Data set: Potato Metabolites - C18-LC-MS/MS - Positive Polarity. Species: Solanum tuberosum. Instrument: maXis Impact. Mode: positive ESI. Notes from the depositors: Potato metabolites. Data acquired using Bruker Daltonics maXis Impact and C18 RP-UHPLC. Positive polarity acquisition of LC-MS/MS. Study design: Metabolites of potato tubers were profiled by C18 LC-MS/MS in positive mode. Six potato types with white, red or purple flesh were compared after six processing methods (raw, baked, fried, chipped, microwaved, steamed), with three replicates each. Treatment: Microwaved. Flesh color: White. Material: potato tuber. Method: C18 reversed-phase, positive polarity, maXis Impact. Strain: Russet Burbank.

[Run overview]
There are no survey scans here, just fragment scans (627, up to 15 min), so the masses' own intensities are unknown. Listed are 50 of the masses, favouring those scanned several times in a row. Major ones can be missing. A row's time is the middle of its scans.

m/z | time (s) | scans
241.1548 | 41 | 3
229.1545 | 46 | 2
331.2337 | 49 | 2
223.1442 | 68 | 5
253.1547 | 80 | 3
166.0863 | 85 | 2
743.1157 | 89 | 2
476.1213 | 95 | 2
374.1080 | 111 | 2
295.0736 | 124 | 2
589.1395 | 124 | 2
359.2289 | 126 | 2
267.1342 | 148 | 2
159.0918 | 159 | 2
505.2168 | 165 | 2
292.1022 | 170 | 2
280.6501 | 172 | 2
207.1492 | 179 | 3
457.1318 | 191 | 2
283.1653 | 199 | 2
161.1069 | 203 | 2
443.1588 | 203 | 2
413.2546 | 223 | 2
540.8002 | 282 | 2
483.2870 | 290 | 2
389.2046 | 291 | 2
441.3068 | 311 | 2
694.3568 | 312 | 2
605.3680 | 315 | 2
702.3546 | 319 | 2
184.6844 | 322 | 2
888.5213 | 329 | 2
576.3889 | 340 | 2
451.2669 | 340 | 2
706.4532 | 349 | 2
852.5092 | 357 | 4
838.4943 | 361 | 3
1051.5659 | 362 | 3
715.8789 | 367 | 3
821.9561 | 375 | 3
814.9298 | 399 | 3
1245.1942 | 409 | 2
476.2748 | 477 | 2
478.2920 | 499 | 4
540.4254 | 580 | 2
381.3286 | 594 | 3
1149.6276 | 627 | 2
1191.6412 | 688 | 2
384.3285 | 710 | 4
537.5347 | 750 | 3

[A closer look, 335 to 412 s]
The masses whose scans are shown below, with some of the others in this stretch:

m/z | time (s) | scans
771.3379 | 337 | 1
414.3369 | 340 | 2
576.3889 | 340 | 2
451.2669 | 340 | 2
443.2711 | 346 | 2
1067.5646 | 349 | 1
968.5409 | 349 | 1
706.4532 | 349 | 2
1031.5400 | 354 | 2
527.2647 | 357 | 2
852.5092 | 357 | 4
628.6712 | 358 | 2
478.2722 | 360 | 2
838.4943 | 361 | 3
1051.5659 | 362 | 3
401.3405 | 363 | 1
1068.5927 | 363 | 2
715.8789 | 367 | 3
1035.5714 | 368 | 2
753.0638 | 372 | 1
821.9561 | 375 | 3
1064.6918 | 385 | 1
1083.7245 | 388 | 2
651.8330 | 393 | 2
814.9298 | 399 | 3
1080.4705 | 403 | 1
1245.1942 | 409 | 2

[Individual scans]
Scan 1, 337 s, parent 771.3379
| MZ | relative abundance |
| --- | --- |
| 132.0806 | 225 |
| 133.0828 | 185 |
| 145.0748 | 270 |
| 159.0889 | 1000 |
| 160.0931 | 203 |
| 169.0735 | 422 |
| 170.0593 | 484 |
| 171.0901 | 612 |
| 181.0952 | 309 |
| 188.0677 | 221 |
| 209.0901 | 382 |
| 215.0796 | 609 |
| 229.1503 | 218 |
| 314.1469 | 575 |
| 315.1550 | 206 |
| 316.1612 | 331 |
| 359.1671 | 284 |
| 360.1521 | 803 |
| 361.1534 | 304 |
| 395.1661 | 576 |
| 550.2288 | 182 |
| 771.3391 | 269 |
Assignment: Small ions: 132.0806 C9H10N+. No confident formula. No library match.

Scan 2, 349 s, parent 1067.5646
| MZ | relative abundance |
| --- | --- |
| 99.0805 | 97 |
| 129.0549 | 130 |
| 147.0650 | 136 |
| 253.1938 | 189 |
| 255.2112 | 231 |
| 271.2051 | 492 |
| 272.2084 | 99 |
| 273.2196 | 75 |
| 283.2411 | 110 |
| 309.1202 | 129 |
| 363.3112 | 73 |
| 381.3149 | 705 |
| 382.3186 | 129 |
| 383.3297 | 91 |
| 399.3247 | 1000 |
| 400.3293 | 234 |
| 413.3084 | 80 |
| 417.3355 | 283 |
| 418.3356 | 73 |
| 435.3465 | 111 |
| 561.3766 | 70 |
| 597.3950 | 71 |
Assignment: Ion C51H87O23+, likely [M+H]+ of C51H86O23; structure open. (p = 0.92).
Structure candidates for C51H86O23 [M+H]+, most likely first: CC(CCC(O)C(C)C1C(O)CC2C3CC=C4CC(OC5OC(CO)C(OC6OC(CO)C(O)C(O)C6O)C(O)C5OC5OC(C)C(O)C(O)C5O)CCC4(C)C3CCC21C)COC1OC(CO)C(O)C(O)C1O (in silico): 0.12; CC(CCC(O)C(C)C1C(O)CC2C3CC=C4CC(OC5OC(CO)C(O)C(OC6OC(CO)C(O)C(O)C6O)C5OC5OC(C)C(O)C(O)C5O)CCC4(C)C3CCC21C)COC1OC(CO)C(O)C(O)C1O (in silico): 0.09; other: 0.79
Annotated peaks: 597.3950 C33H57O9+; 435.3465 C27H47O4+; 417.3355 C27H45O3+; 399.3247 C27H43O2+; 383.3297 C27H43O+; 381.3149 C27H41O+; 363.3112 C20H43O5+; 309.1202 C12H21O9+; 283.2411 C21H31+; 273.2196 C19H29O+; 271.2051 C19H27O+; 255.2112 C19H27+; 253.1938 C19H25+; 147.0650 C6H11O4+; 129.0549 C6H9O3+; 99.0805 C6H11O+

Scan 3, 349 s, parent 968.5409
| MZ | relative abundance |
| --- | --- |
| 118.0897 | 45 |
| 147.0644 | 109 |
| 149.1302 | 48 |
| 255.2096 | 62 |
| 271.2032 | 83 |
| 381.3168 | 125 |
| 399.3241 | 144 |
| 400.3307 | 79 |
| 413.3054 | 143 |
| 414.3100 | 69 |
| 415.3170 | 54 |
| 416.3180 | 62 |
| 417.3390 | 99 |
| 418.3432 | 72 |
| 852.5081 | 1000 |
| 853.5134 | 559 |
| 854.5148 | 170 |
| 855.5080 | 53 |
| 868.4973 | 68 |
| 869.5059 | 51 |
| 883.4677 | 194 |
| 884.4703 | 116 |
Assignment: Ion formula probably C46H82NO20+. (p = 0.58).
Annotated peaks: 884.4703 C44H70NO17+; 883.4677 C45H71O17+; 869.5059 C42H77O18+; 855.5080 C45H75O15+; 853.5134 C42H77O17+; 852.5081 C45H74NO14+; 416.3180 C26H42NO3+; 413.3054 C27H41O3+; 399.3241 C27H43O2+; 381.3168 C27H41O+; 255.2096 C19H27+; 147.0644 C6H11O4+

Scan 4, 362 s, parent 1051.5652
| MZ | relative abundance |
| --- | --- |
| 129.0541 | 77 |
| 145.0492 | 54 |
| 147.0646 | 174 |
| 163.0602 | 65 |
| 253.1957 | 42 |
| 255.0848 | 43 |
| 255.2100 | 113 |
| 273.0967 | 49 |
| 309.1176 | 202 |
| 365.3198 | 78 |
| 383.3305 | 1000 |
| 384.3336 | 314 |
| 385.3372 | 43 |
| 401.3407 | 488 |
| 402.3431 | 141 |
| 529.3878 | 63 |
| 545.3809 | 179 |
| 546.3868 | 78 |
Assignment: Ion formula C51H87O22+; adduct and structure open. (p = 0.99). Class: Steroids and steroid derivatives.
Annotated peaks: 401.3407 C27H45O2+; 383.3305 C27H43O+; 365.3198 C27H41+; 309.1176 C12H21O9+; 273.0967 C12H17O7+; 255.2100 C19H27+; 255.0848 C12H15O6+; 253.1957 C19H25+; 163.0602 C6H11O5+; 147.0646 C6H11O4+; 145.0492 C6H9O4+; 129.0541 C6H9O3+

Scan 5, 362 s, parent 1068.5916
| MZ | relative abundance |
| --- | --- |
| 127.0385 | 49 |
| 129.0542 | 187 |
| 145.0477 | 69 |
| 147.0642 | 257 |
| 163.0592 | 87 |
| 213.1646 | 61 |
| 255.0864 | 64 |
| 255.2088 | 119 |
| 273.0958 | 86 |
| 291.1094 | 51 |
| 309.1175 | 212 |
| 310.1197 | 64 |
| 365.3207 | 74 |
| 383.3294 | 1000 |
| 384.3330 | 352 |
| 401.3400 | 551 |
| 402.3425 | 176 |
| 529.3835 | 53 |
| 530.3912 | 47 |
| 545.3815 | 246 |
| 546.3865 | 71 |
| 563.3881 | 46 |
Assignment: Ion C51H90NO22+, likely [M+NH4]+ of C51H86O22; structure open. (p = 0.97). Class: Steroids and steroid derivatives.
Annotated peaks: 401.3400 C27H45O2+; 383.3294 C27H43O+; 365.3207 C27H41+; 309.1175 C12H21O9+; 273.0958 C12H17O7+; 255.2088 C19H27+; 255.0864 C12H15O6+; 213.1646 C16H21+; 163.0592 C6H11O5+; 147.0642 C6H11O4+; 129.0542 C6H9O3+; 127.0385 C6H7O3+

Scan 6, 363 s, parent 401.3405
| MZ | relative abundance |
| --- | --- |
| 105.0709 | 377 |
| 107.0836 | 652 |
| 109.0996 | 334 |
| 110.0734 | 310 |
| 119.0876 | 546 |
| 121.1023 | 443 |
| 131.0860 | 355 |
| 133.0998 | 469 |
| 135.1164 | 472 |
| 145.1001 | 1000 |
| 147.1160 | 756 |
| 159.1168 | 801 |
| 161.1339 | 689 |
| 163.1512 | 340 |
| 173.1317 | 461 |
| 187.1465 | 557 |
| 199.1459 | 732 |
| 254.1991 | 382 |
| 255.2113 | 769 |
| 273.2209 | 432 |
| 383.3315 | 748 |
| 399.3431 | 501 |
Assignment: Precursor ion composition C27H45O2+; no structure assigned.
Annotated peaks: 383.3315 C27H43O+; 273.2209 C19H29O+; 255.2113 C19H27+; 173.1317 C13H17+; 159.1168 C12H15+; 147.1160 C11H15+; 145.1001 C11H13+; 135.1164 C10H15+; 131.0860 C10H11+; 121.1023 C9H13+; 105.0709 C8H9+

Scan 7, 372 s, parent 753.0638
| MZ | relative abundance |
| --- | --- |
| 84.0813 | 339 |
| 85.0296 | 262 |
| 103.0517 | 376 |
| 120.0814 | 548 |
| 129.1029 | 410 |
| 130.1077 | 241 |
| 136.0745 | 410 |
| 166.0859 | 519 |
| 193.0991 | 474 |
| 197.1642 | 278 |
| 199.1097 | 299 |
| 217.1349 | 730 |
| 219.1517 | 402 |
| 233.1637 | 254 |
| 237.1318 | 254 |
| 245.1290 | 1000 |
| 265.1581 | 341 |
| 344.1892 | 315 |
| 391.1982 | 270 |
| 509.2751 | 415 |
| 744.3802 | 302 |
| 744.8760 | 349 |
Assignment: Small ions: 85.0296 C4H5O2+, 84.0813 C5H10N+. Possible markers: 84.0813 (lysine or pipecolate immonium). No confident formula. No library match.

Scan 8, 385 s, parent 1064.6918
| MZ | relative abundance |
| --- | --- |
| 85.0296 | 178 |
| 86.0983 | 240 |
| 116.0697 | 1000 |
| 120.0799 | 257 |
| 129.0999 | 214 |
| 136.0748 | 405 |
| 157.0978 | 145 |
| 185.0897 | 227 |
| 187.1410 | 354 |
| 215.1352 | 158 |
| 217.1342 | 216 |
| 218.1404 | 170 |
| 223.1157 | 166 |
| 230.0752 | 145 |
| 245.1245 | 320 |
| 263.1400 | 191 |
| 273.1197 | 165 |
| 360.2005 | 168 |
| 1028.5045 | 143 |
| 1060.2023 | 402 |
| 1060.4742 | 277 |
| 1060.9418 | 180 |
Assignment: Small ions: 116.0697 C5H10NO2+, 85.0296 C4H5O2+. No confident formula. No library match.

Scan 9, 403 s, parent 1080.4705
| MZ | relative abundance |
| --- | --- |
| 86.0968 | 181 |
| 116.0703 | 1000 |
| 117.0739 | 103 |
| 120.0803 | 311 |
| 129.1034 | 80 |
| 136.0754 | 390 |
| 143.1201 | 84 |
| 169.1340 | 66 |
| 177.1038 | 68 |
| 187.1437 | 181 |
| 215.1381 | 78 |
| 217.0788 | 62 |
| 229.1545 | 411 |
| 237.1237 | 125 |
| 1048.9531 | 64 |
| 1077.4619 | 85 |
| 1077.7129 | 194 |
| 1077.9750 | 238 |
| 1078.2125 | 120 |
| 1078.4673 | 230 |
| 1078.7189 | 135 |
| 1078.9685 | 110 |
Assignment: Small ions: 116.0703 C5H10NO2+, 86.0968 C5H12N+. Possible markers: 86.0968 (leucine or isoleucine immonium). No confident formula. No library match.

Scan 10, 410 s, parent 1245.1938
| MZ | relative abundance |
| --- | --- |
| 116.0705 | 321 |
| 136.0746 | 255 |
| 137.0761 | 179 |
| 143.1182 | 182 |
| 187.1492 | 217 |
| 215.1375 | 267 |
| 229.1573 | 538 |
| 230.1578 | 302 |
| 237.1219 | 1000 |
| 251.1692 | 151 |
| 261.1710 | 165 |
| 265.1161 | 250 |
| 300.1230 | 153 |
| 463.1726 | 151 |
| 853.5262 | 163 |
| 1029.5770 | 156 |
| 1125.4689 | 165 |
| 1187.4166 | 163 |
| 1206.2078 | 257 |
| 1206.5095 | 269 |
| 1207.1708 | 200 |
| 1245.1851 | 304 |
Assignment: Small ions: 116.0705 C5H10NO2+. No confident formula. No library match.

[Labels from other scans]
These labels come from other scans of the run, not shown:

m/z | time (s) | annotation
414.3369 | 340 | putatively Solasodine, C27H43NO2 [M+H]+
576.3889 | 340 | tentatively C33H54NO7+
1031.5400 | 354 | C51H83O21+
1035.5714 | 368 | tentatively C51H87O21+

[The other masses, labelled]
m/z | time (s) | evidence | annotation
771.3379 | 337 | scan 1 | unlabelled
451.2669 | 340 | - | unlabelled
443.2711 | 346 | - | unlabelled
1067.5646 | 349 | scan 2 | probably C51H86O23 [M+H]+
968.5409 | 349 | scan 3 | tentatively C46H82NO20+
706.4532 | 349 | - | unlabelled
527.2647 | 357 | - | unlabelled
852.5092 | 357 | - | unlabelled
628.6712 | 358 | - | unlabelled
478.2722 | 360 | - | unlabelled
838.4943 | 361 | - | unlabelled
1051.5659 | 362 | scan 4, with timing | probably [M+H]+ of the molecule that gives 1068.5927 (C51H86O22)
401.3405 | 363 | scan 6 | C27H45O2+
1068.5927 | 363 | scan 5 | probably C51H86O22 [M+NH4]+
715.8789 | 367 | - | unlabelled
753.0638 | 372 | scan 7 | unlabelled
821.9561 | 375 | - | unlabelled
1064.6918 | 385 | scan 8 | unlabelled
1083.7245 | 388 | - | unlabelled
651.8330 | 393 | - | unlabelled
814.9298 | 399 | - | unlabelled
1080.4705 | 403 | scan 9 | unlabelled
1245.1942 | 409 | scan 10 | unlabelled

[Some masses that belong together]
- At 363 s, 2 masses probably come from one molecule, C51H86O22: 1068.5927 [M+NH4]+ and 1051.5659 [M+H]+.